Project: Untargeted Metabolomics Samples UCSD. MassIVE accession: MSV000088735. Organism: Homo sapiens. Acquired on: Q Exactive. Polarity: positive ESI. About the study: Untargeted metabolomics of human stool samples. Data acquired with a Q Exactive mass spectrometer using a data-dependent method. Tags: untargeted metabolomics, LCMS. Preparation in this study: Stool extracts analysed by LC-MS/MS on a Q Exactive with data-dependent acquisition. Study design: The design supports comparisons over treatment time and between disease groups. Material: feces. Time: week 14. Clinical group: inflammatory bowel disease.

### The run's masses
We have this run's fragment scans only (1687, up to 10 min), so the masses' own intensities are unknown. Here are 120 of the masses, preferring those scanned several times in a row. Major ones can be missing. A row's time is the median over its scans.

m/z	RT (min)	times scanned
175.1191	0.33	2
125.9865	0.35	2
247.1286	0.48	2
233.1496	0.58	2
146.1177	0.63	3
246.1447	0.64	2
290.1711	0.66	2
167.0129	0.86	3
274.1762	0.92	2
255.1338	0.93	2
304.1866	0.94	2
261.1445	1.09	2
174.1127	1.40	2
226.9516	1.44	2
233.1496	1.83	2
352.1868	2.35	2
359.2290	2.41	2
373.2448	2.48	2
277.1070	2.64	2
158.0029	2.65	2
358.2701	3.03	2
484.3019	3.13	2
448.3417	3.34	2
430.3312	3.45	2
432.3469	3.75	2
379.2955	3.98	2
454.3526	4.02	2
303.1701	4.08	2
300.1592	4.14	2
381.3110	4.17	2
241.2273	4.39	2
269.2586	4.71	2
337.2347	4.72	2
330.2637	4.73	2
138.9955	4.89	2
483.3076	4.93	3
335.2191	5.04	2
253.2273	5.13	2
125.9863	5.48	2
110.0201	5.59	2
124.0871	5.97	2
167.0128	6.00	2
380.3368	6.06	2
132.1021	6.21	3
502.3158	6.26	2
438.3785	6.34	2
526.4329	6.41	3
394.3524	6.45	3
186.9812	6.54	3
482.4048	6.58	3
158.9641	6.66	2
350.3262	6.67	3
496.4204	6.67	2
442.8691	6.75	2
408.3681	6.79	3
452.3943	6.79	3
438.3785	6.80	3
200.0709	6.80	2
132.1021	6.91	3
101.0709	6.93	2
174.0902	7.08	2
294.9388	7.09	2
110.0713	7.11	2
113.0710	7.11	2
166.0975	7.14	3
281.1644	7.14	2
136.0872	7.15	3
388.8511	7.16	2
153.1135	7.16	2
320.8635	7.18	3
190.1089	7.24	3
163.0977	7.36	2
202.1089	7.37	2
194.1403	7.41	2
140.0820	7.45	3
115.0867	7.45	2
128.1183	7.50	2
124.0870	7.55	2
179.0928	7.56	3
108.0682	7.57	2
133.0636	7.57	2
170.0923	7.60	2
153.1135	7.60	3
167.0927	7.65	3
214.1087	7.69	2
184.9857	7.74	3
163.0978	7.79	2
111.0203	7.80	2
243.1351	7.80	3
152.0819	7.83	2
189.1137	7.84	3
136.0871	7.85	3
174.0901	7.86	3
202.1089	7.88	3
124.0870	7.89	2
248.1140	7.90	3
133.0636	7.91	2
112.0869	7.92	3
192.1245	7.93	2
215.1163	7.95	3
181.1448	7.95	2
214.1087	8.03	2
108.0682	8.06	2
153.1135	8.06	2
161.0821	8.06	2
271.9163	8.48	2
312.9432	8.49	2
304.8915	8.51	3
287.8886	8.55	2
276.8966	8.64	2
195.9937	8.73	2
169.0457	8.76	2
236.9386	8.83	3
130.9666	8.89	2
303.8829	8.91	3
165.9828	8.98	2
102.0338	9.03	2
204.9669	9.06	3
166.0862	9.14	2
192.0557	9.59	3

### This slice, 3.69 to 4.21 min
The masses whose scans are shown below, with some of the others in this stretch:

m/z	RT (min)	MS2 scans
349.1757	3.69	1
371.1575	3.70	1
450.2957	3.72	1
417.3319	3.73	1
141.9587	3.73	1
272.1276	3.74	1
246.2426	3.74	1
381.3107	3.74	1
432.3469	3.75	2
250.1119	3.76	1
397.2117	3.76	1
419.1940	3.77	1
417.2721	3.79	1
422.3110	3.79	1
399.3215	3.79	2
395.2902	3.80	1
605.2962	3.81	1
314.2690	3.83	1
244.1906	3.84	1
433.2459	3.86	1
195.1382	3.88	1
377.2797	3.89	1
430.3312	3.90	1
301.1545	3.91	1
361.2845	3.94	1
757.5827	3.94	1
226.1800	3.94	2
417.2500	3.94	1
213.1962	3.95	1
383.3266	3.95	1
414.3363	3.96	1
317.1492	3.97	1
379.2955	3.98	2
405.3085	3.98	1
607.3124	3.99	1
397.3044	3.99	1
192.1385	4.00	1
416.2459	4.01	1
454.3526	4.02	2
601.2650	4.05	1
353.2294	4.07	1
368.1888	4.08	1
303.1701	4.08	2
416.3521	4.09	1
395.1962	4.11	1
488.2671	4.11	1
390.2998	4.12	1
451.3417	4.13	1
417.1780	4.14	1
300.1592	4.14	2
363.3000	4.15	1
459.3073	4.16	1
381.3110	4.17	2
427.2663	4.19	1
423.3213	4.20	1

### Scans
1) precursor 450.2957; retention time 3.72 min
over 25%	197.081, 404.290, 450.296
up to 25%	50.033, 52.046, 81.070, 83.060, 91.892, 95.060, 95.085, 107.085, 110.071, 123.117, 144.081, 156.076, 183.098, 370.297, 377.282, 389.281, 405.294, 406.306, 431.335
Ion C24H40N3O5+, likely [M+H]+ of C24H39N3O5; structure open.
Assigned peaks: 81.070 C6H9+; 83.060 C4H7N2+; 95.060 C5H7N2+; 95.085 C7H11+; 107.085 C8H11+; 110.071 C5H8N3+; 123.117 C9H15+; 144.081 C10H10N+; 156.076 C6H10N3O2+; 183.098 C5H15N2O5+; 197.081 C10H13O4+; 389.281 C23H37N2O3+ (loss of CH3NO2); 404.290 C23H38N3O3+ (loss of CH2O2); 406.306 C23H40N3O3+ (loss of CO2); 450.296 C24H40N3O5+ (precursor)

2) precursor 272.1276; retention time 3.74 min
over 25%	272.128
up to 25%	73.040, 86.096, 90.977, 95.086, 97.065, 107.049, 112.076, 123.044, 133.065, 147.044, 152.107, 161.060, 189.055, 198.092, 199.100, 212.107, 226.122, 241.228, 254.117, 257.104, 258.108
Ion formula C16H18NO3+; adduct and structure open.
Assigned peaks: 86.096 C5H12N+; 95.086 C7H11+; 97.065 C6H9O+; 107.049 C7H7O+; 112.076 C6H10NO+; 123.044 C7H7O2+; 133.065 C9H9O+; 147.044 C9H7O2+; 152.107 C9H14NO+; 161.060 C10H9O2+; 189.055 C11H9O3+ (loss of C5H9N); 198.092 C13H12NO+ (loss of C3H6O2); 199.100 C13H13NO+•; 212.107 C14H14NO+ (loss of C2H4O2); 226.122 C15H16NO+ (loss of CH2O2); 254.117 C16H16NO2+ (loss of H2O); 257.104 C15H15NO3+•; 272.128 C16H18NO3+ (precursor)

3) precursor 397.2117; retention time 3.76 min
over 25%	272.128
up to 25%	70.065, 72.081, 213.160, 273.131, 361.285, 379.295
Ion formula C23H29N2O4+; adduct and structure open.
Assigned peaks: 70.065 C4H8N+; 72.081 C4H10N+; 213.160 C11H21N2O2+; 272.128 C16H18NO3+

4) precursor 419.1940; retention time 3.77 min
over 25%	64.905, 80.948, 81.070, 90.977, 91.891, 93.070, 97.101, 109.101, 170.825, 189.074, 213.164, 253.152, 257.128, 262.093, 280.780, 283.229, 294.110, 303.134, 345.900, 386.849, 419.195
Ion formula C23H28N2NaO4+; adduct and structure open. Another ion of the same compound would help confirm this.
Assigned peaks: 81.070 C6H9+; 93.070 C7H9+; 97.101 C7H13+; 109.101 C8H13+; 213.164 C16H21+; 253.152 C11H22N2NaO3+; 257.128 C15H17N2O2+; 262.093 C11H15N2NaO4+•; 294.110 C16H17NNaO3+; 303.134 C16H19N2O4+; 419.195 C23H28N2NaO4+ (precursor)

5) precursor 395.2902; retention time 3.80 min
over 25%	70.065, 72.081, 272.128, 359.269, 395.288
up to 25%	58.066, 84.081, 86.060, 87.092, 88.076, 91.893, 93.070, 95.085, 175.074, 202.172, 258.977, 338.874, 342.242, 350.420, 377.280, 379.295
Ion C22H39N2O4+, likely [M+H]+ of C22H38N2O4; structure open. A better scan would help confirm this.
Assigned peaks: 58.066 C3H8N+; 70.065 C4H8N+; 72.081 C4H10N+; 84.081 C5H10N+; 86.060 C4H8NO+; 87.092 C4H11N2+; 88.076 C4H10NO+; 93.070 C7H9+; 95.085 C7H11+; 342.242 C22H32NO2+ (loss of 2 H2O + NH3); 359.269 C22H35N2O2+ (loss of 2 H2O); 377.280 C22H37N2O3+ (loss of H2O); 395.288 C22H39N2O4+ (precursor)

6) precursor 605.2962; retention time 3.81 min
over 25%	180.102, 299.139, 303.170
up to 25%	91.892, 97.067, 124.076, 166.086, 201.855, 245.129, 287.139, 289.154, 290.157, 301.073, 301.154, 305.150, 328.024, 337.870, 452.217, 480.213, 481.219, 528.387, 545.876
Ion C33H41N4O7+, likely [M+H]+ of C33H40N4O7; structure open.
Assigned peaks: 124.076 C7H10NO+; 166.086 C9H12NO2+; 180.102 C10H14NO2+; 245.129 C14H17N2O2+; 287.139 C16H19N2O3+; 289.154 C16H21N2O3+; 299.139 C17H19N2O3+; 301.073 C17H9N4O2+; 301.154 C17H21N2O3+; 303.170 C17H23N2O3+; 305.150 C16H21N2O4+; 452.217 C25H30N3O5+; 480.213 C26H30N3O6+

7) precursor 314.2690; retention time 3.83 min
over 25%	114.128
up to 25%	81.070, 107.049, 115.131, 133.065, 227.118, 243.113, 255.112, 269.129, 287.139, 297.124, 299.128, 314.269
Ion formula C18H36NO3+; adduct and structure open. A better scan would help confirm this.
Assigned peaks: 81.070 C6H9+; 107.049 C7H7O+; 133.065 C9H9O+; 314.269 C18H36NO3+ (precursor)

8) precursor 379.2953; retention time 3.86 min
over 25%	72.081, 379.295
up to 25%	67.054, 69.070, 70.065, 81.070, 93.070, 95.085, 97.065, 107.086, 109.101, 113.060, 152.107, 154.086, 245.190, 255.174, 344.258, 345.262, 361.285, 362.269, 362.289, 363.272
Ion C22H39N2O3+, likely [M+H]+ of C22H38N2O3; structure open.
Assigned peaks: 67.054 C5H7+; 69.070 C5H9+; 70.065 C4H8N+; 72.081 C4H10N+; 81.070 C6H9+; 93.070 C7H9+; 95.085 C7H11+; 97.065 C6H9O+; 107.086 C8H11+; 109.101 C8H13+; 113.060 C6H9O2+; 152.107 C9H14NO+; 154.086 C8H12NO2+; 245.190 C17H25O+; 344.258 C22H34NO2+ (loss of H2O + NH3); 361.285 C22H37N2O2+ (loss of H2O); 362.269 C22H36NO3+ (loss of NH3); 379.295 C22H39N2O3+ (precursor)

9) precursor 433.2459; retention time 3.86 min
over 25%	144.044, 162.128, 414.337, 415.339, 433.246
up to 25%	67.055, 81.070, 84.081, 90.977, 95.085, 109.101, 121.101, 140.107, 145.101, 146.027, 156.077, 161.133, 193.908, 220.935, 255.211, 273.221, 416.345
Comes out with scan 5, and the two masses fit one molecule, C22H38N2O4, as [M+H]+ there and [M+K]+ here. Going by this scan only: Low-mass fragments fit 162.128 C11H16N+, 161.133 C12H17+, 156.077 C6H10N3O2+, 145.101 C11H13+, 140.107 C8H14NO+, 121.101 C9H13+, 109.101 C8H13+, 95.085 C7H11+, 84.081 C5H10N+, 81.070 C6H9+, 67.055 C5H7+.

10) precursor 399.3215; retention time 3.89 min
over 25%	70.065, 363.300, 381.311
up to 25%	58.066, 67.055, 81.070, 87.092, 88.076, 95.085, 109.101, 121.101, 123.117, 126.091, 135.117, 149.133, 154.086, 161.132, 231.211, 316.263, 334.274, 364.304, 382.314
Ion C22H43N2O4+, likely [M+H]+ of C22H42N2O4; structure open.
Assigned peaks: 58.066 C3H8N+; 67.055 C5H7+; 70.065 C4H8N+; 81.070 C6H9+; 87.092 C4H11N2+; 88.076 C4H10NO+; 95.085 C7H11+; 109.101 C8H13+; 121.101 C9H13+; 123.117 C9H15+; 126.091 C7H12NO+; 135.117 C10H15+; 149.133 C11H17+; 154.086 C8H12NO2+; 161.132 C12H17+; 316.263 C21H34NO+; 334.274 C21H36NO2+; 363.300 C22H39N2O2+ (loss of 2 H2O); 381.311 C22H41N2O3+ (loss of H2O)

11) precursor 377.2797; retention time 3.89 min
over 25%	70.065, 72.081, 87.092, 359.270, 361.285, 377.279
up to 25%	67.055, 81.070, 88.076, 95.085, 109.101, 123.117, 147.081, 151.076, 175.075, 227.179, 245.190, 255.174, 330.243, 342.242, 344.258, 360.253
Ion formula C22H37N2O3+; adduct and structure open.
Assigned peaks: 67.055 C5H7+; 70.065 C4H8N+; 72.081 C4H10N+; 81.070 C6H9+; 87.092 C4H11N2+; 88.076 C4H10NO+; 95.085 C7H11+; 109.101 C8H13+; 123.117 C9H15+; 147.081 C10H11O+; 151.076 C9H11O2+; 175.075 C11H11O2+; 227.179 C17H23+; 245.190 C17H25O+; 330.243 C21H32NO2+ (loss of CH5NO); 342.242 C22H32NO2+ (loss of H2O + NH3); 359.270 C22H35N2O2+ (loss of H2O); 360.253 C22H34NO3+ (loss of NH3); 377.279 C22H37N2O3+ (precursor)

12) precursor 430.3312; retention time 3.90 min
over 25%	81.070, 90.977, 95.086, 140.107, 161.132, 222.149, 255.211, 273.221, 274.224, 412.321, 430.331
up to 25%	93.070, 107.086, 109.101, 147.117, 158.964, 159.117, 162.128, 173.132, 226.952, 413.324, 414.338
Ion formula C27H44NO3+; adduct and structure open. Class: Steroids and steroid derivatives.
Assigned peaks: 81.070 C6H9+; 93.070 C7H9+; 95.086 C7H11+; 107.086 C8H11+; 109.101 C8H13+; 140.107 C8H14NO+; 147.117 C11H15+; 159.117 C12H15+; 161.132 C12H17+; 162.128 C11H16N+; 173.132 C13H17+; 222.149 C13H20NO2+; 255.211 C19H27+; 273.221 C19H29O+; 412.321 C27H42NO2+ (loss of H2O); 430.331 C27H44NO3+ (precursor)

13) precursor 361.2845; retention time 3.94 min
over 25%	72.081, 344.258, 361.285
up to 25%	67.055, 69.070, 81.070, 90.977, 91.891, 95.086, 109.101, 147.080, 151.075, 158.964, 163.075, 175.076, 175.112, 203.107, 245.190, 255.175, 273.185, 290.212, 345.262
Elutes with scan 8, and the two masses fit one molecule, C22H38N2O3, as [M+H]+ there and [M+H-H2O]+ here. So this ion is probably C22H37N2O2+.
Assigned peaks: 67.055 C5H7+; 69.070 C5H9+; 72.081 C4H10N+; 81.070 C6H9+; 95.086 C7H11+; 109.101 C8H13+; 147.080 C10H11O+; 151.075 C9H11O2+; 163.075 C10H11O2+; 175.076 C11H11O2+; 175.112 C12H15O+; 203.107 C13H15O2+; 245.190 C17H25O+; 273.185 C18H25O2+ (loss of C4H12N2); 290.212 C18H28NO2+ (loss of C4H9N); 344.258 C22H34NO2+ (loss of NH3); 361.285 C22H37N2O2+ (precursor)

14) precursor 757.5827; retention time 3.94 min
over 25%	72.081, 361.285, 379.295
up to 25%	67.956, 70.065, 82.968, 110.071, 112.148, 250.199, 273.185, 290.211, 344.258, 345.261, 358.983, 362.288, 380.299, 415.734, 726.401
Comes out with scan 8, and the two masses fit one molecule, C22H38N2O3, as [M+H]+ there and [2M+H]+ here. That would make the ion C44H77N4O6+.
Assigned peaks: 70.065 C4H8N+; 72.081 C4H10N+; 110.071 C5H8N3+; 273.185 C18H25O2+; 290.211 C18H28NO2+; 344.258 C22H34NO2+; 361.285 C22H37N2O2+; 379.295 C22H39N2O3+

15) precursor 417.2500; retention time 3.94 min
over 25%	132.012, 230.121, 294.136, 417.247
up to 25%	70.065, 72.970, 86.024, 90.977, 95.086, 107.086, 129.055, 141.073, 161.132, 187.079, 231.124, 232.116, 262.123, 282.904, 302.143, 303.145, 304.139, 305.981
Elutes with scan 8, and together they fit one molecule, C22H38N2O3, as [M+H]+ there and [M+K]+ here. Going by this scan only: Low-mass fragments fit 161.132 C12H17+, 129.055 C6H9O3+, 107.086 C8H11+, 95.086 C7H11+, 70.065 C4H8N+.

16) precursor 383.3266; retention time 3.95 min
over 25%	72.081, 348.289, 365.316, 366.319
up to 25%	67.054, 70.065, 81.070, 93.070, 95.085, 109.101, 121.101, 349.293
Ion C22H43N2O3+, likely [M+H]+ of C22H42N2O3; structure open.
Assigned peaks: 67.054 C5H7+; 70.065 C4H8N+; 72.081 C4H10N+; 81.070 C6H9+; 93.070 C7H9+; 95.085 C7H11+; 109.101 C8H13+; 121.101 C9H13+; 348.289 C22H38NO2+ (loss of H2O + NH3); 365.316 C22H41N2O2+ (loss of H2O)

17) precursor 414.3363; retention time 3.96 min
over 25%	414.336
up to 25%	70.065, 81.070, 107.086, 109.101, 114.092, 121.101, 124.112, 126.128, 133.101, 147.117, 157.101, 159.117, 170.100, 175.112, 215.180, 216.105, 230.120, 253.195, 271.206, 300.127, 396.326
[M+H]+ of C27H43NO2; best candidate, uncertain: Solasodine, CC1CCC2(NC1)OC1CC3C4CC=C5CC(O)CCC5(C)C4CCC3(C)C1C2C.
Assigned peaks: 70.065 C4H8N+; 81.070 C6H9+; 107.086 C8H11+; 109.101 C8H13+; 114.092 C6H12NO+; 121.101 C9H13+; 124.112 C8H14N+; 126.128 C8H16N+; 133.101 C10H13+; 147.117 C11H15+; 157.101 C12H13+; 159.117 C12H15+; 175.112 C12H15O+; 215.180 C16H23+; 253.195 C19H25+; 271.206 C19H27O+; 396.326 C27H42NO+ (loss of H2O); 414.336 C27H44NO2+ (precursor)
Chance of each structure for C27H43NO2 [M+H]+: Solasodine, CC1CCC2(NC1)OC1CC3C4CC=C5CC(O)CCC5(C)C4CCC3(C)C1C2C, p=63%; CC1CCC2(NC1)OC1CC3C4CCC5CCC=C(O)C5(C)C4CCC3(C)C1C2C, p=5%; CC1=C(CCC(C)CN)OC2CC3C4CC=C5CC(O)CCC5(C)C4CCC3(C)C12, p=4%; CC1CCC2(NC1)OC1CC3C4CC=C5CC(O)CCC5(C)C4CCC3C1(C)C2C, p=4%; not listed, p=24%

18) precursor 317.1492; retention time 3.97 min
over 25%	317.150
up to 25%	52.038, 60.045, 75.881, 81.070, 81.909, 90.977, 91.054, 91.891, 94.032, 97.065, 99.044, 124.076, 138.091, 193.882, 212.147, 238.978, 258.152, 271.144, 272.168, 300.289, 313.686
Ion formula C17H21N2O4+; adduct and structure open. A better scan would help confirm this.

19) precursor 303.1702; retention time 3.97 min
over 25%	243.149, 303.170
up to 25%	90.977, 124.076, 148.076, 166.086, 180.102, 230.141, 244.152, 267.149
Ion formula C17H23N2O3+; adduct and structure open. May be an in-source fragment.
Assigned peaks: 124.076 C7H10NO+; 148.076 C9H10NO+; 166.086 C9H12NO2+; 180.102 C10H14NO2+; 243.149 C15H19N2O+ (loss of C2H4O2); 267.149 C17H19N2O+ (loss of 2 H2O); 303.170 C17H23N2O3+ (precursor)

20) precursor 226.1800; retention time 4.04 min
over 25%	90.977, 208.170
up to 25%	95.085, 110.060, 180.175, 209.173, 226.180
Ion formula C13H24NO2+; adduct and structure open.
Assigned peaks: 95.085 C7H11+; 110.060 C6H8NO+; 180.175 C12H22N+ (loss of CH2O2); 208.170 C13H22NO+ (loss of H2O); 226.180 C13H24NO2+ (precursor)

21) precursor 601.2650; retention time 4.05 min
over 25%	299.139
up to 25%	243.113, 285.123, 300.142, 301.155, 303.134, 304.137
Ion formula C33H37N4O7+; adduct and structure open.
Assigned peaks: 243.113 C14H15N2O2+; 285.123 C16H17N2O3+; 299.139 C17H19N2O3+; 301.155 C17H21N2O3+; 303.134 C16H19N2O4+

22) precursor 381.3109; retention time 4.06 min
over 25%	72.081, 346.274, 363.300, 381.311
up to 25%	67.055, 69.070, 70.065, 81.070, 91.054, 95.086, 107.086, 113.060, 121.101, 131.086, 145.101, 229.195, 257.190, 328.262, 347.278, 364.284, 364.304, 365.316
Ion C22H41N2O3+, likely [M+H]+ of C22H40N2O3; structure open.
Assigned peaks: 67.055 C5H7+; 69.070 C5H9+; 70.065 C4H8N+; 72.081 C4H10N+; 81.070 C6H9+; 91.054 C7H7+; 95.086 C7H11+; 107.086 C8H11+; 113.060 C6H9O2+; 121.101 C9H13+; 131.086 C10H11+; 145.101 C11H13+; 346.274 C22H36NO2+ (loss of H2O + NH3); 363.300 C22H39N2O2+ (loss of H2O); 364.284 C22H38NO3+ (loss of NH3); 381.311 C22H41N2O3+ (precursor)
Chance of each structure for C22H40N2O3 [M+H]+: CCCCCC(O)C=CC1CCC(=O)C1CCCCC(=O)NCCCCN (in silico), p=10%; not listed, p=90%

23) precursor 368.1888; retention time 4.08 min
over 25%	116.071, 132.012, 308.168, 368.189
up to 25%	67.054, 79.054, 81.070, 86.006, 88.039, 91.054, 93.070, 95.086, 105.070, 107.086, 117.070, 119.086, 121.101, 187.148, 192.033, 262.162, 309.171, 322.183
Ion C19H30NO4S+, likely [M+H]+ of C19H29NO4S; structure open.
Assigned peaks: 67.054 C5H7+; 79.054 C6H7+; 81.070 C6H9+; 86.006 C3H4NS+; 88.039 C3H6NO2+; 91.054 C7H7+; 93.070 C7H9+; 95.086 C7H11+; 105.070 C8H9+; 107.086 C8H11+; 116.071 C5H10NO2+; 117.070 C9H9+; 119.086 C9H11+; 121.101 C9H13+; 132.012 C4H6NO2S+; 187.148 C14H19+; 192.033 C6H10NO4S+; 262.162 C16H24NS+; 308.168 C17H26NO2S+ (loss of C2H4O2); 322.183 C18H28NO2S+ (loss of CH2O2); 368.189 C19H30NO4S+ (precursor)

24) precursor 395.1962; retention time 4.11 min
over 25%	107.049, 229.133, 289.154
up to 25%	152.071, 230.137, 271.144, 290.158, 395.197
Ion C23H27N2O4+, likely [M+H]+ of C23H26N2O4; structure open.
Assigned peaks: 107.049 C7H7O+; 152.071 C8H10NO2+; 229.133 C14H17N2O+; 271.144 C16H19N2O2+; 289.154 C16H21N2O3+; 395.197 C23H27N2O4+ (precursor)

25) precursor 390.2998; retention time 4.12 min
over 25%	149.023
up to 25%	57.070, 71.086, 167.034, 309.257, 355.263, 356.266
Best ion formula, uncertain: C24H40NO3+. Class: Benzene and substituted derivatives.
Assigned peaks: 57.070 C4H9+; 71.086 C5H11+; 149.023 C8H5O3+; 309.257 C23H33+; 355.263 C24H35O2+ (loss of H2O + NH3)

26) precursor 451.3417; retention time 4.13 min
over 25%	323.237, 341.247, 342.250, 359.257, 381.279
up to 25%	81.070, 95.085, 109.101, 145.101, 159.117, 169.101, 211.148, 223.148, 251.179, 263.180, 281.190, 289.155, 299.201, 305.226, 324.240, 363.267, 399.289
Ion C27H47O5+, likely [M+H]+ of C27H46O5; structure open. Much of the strong signal is not assigned to this ion.

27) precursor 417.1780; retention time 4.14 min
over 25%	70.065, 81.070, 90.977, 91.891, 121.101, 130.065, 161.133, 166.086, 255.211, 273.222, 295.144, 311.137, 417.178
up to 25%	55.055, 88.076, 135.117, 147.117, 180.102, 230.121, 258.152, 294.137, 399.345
Elutes with scan 24, and the two masses fit one molecule, C23H26N2O4, as [M+H]+ there and [M+Na]+ here. That would make the ion C23H26N2NaO4+.
Assigned peaks: 55.055 C4H7+; 70.065 C4H8N+; 81.070 C6H9+; 88.076 C4H10NO+; 121.101 C9H13+; 130.065 C9H8N+; 135.117 C10H15+; 147.117 C11H15+; 161.133 C12H17+; 166.086 C9H12NO2+; 180.102 C10H14NO2+; 294.137 C18H18N2O2+•; 295.144 C18H19N2O2+; 311.137 C16H20N2NaO3+; 417.178 C23H26N2NaO4+ (precursor)

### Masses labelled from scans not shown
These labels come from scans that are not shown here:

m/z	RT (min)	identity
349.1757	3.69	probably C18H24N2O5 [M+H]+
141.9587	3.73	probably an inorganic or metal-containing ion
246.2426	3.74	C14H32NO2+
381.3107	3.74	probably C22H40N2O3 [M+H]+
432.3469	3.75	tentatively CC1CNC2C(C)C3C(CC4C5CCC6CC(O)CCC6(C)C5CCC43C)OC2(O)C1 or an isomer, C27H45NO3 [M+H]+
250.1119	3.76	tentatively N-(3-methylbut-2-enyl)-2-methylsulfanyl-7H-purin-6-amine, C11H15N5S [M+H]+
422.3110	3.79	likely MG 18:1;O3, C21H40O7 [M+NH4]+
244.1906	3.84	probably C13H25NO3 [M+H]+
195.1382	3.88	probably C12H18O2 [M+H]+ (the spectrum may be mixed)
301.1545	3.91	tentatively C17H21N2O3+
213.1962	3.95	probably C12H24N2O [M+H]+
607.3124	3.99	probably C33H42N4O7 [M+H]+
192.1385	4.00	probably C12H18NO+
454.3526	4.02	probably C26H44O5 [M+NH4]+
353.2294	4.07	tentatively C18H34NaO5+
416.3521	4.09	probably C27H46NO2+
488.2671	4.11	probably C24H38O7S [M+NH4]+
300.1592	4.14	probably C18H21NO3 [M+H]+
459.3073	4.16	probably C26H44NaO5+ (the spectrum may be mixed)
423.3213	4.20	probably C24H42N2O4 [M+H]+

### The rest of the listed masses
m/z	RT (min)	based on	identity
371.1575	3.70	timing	probably [M+Na]+ of the molecule that gives 349.1757 (C18H24N2O5)
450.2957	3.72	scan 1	probably C24H39N3O5 [M+H]+
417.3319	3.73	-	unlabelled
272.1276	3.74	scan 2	C16H18NO3+
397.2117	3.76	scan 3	C23H29N2O4+
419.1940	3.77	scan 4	probably C23H28N2NaO4+
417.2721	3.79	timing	probably [M+Na]+ of the molecule that gives 395.2902 (C22H38N2O4)
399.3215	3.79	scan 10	probably C22H42N2O4 [M+H]+
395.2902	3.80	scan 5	probably C22H38N2O4 [M+H]+
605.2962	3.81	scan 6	probably C33H40N4O7 [M+H]+
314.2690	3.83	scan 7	probably C18H36NO3+
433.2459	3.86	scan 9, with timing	probably [M+K]+ of the molecule that gives 395.2902 (C22H38N2O4)
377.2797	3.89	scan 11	C22H37N2O3+
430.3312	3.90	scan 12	C27H44NO3+
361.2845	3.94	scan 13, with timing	probably [M+H-H2O]+ of the molecule that gives 379.2955 (C22H38N2O3)
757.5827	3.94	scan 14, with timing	probably [2M+H]+ of the molecule that gives 379.2955 (C22H38N2O3)
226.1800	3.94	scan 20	C13H24NO2+
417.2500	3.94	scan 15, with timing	probably [M+K]+ of the molecule that gives 379.2955 (C22H38N2O3)
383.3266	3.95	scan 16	probably C22H42N2O3 [M+H]+
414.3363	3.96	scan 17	tentatively Solasodine, C27H43NO2 [M+H]+
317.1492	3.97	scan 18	probably C17H21N2O4+
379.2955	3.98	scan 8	probably C22H38N2O3 [M+H]+
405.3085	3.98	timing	probably [M+Na]+ of the molecule that gives 383.3266 (C22H42N2O3)
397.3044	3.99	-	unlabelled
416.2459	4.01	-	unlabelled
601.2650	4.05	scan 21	C33H37N4O7+
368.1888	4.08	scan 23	probably C19H29NO4S [M+H]+
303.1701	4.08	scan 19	C17H23N2O3+
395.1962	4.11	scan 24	probably C23H26N2O4 [M+H]+
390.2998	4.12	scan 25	tentatively C24H40NO3+
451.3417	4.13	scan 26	probably C27H46O5 [M+H]+ (the spectrum may be mixed)
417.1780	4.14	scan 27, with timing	probably [M+Na]+ of the molecule that gives 395.1962 (C23H26N2O4)
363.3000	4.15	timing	probably [M+H-H2O]+ of the molecule that gives 381.3110 (C22H40N2O3)
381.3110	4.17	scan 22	probably C22H40N2O3 [M+H]+
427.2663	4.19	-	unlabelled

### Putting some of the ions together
- At 3.69 min, 2 masses probably come from one molecule, C18H24N2O5: 349.1757 [M+H]+ and 371.1575 [M+Na]+.
- At 3.80 min, 3 masses probably come from one molecule, C22H38N2O4: 395.2902 [M+H]+, 417.2721 [M+Na]+ and 433.2459 [M+K]+.
- At 3.95 min, 2 masses probably come from one molecule, C22H42N2O3: 383.3266 [M+H]+ and 405.3085 [M+Na]+.
- At 3.98 min, 4 masses probably come from one molecule, C22H38N2O3: 379.2955 [M+H]+, 417.2500 [M+K]+, 361.2845 [M+H-H2O]+ and 757.5827 [2M+H]+.
- At 4.11 min, 2 masses probably come from one molecule, C23H26N2O4: 395.1962 [M+H]+ and 417.1780 [M+Na]+.
- At 4.17 min, 2 masses probably come from one molecule, C22H40N2O3: 381.3110 [M+H]+ and 363.3000 [M+H-H2O]+.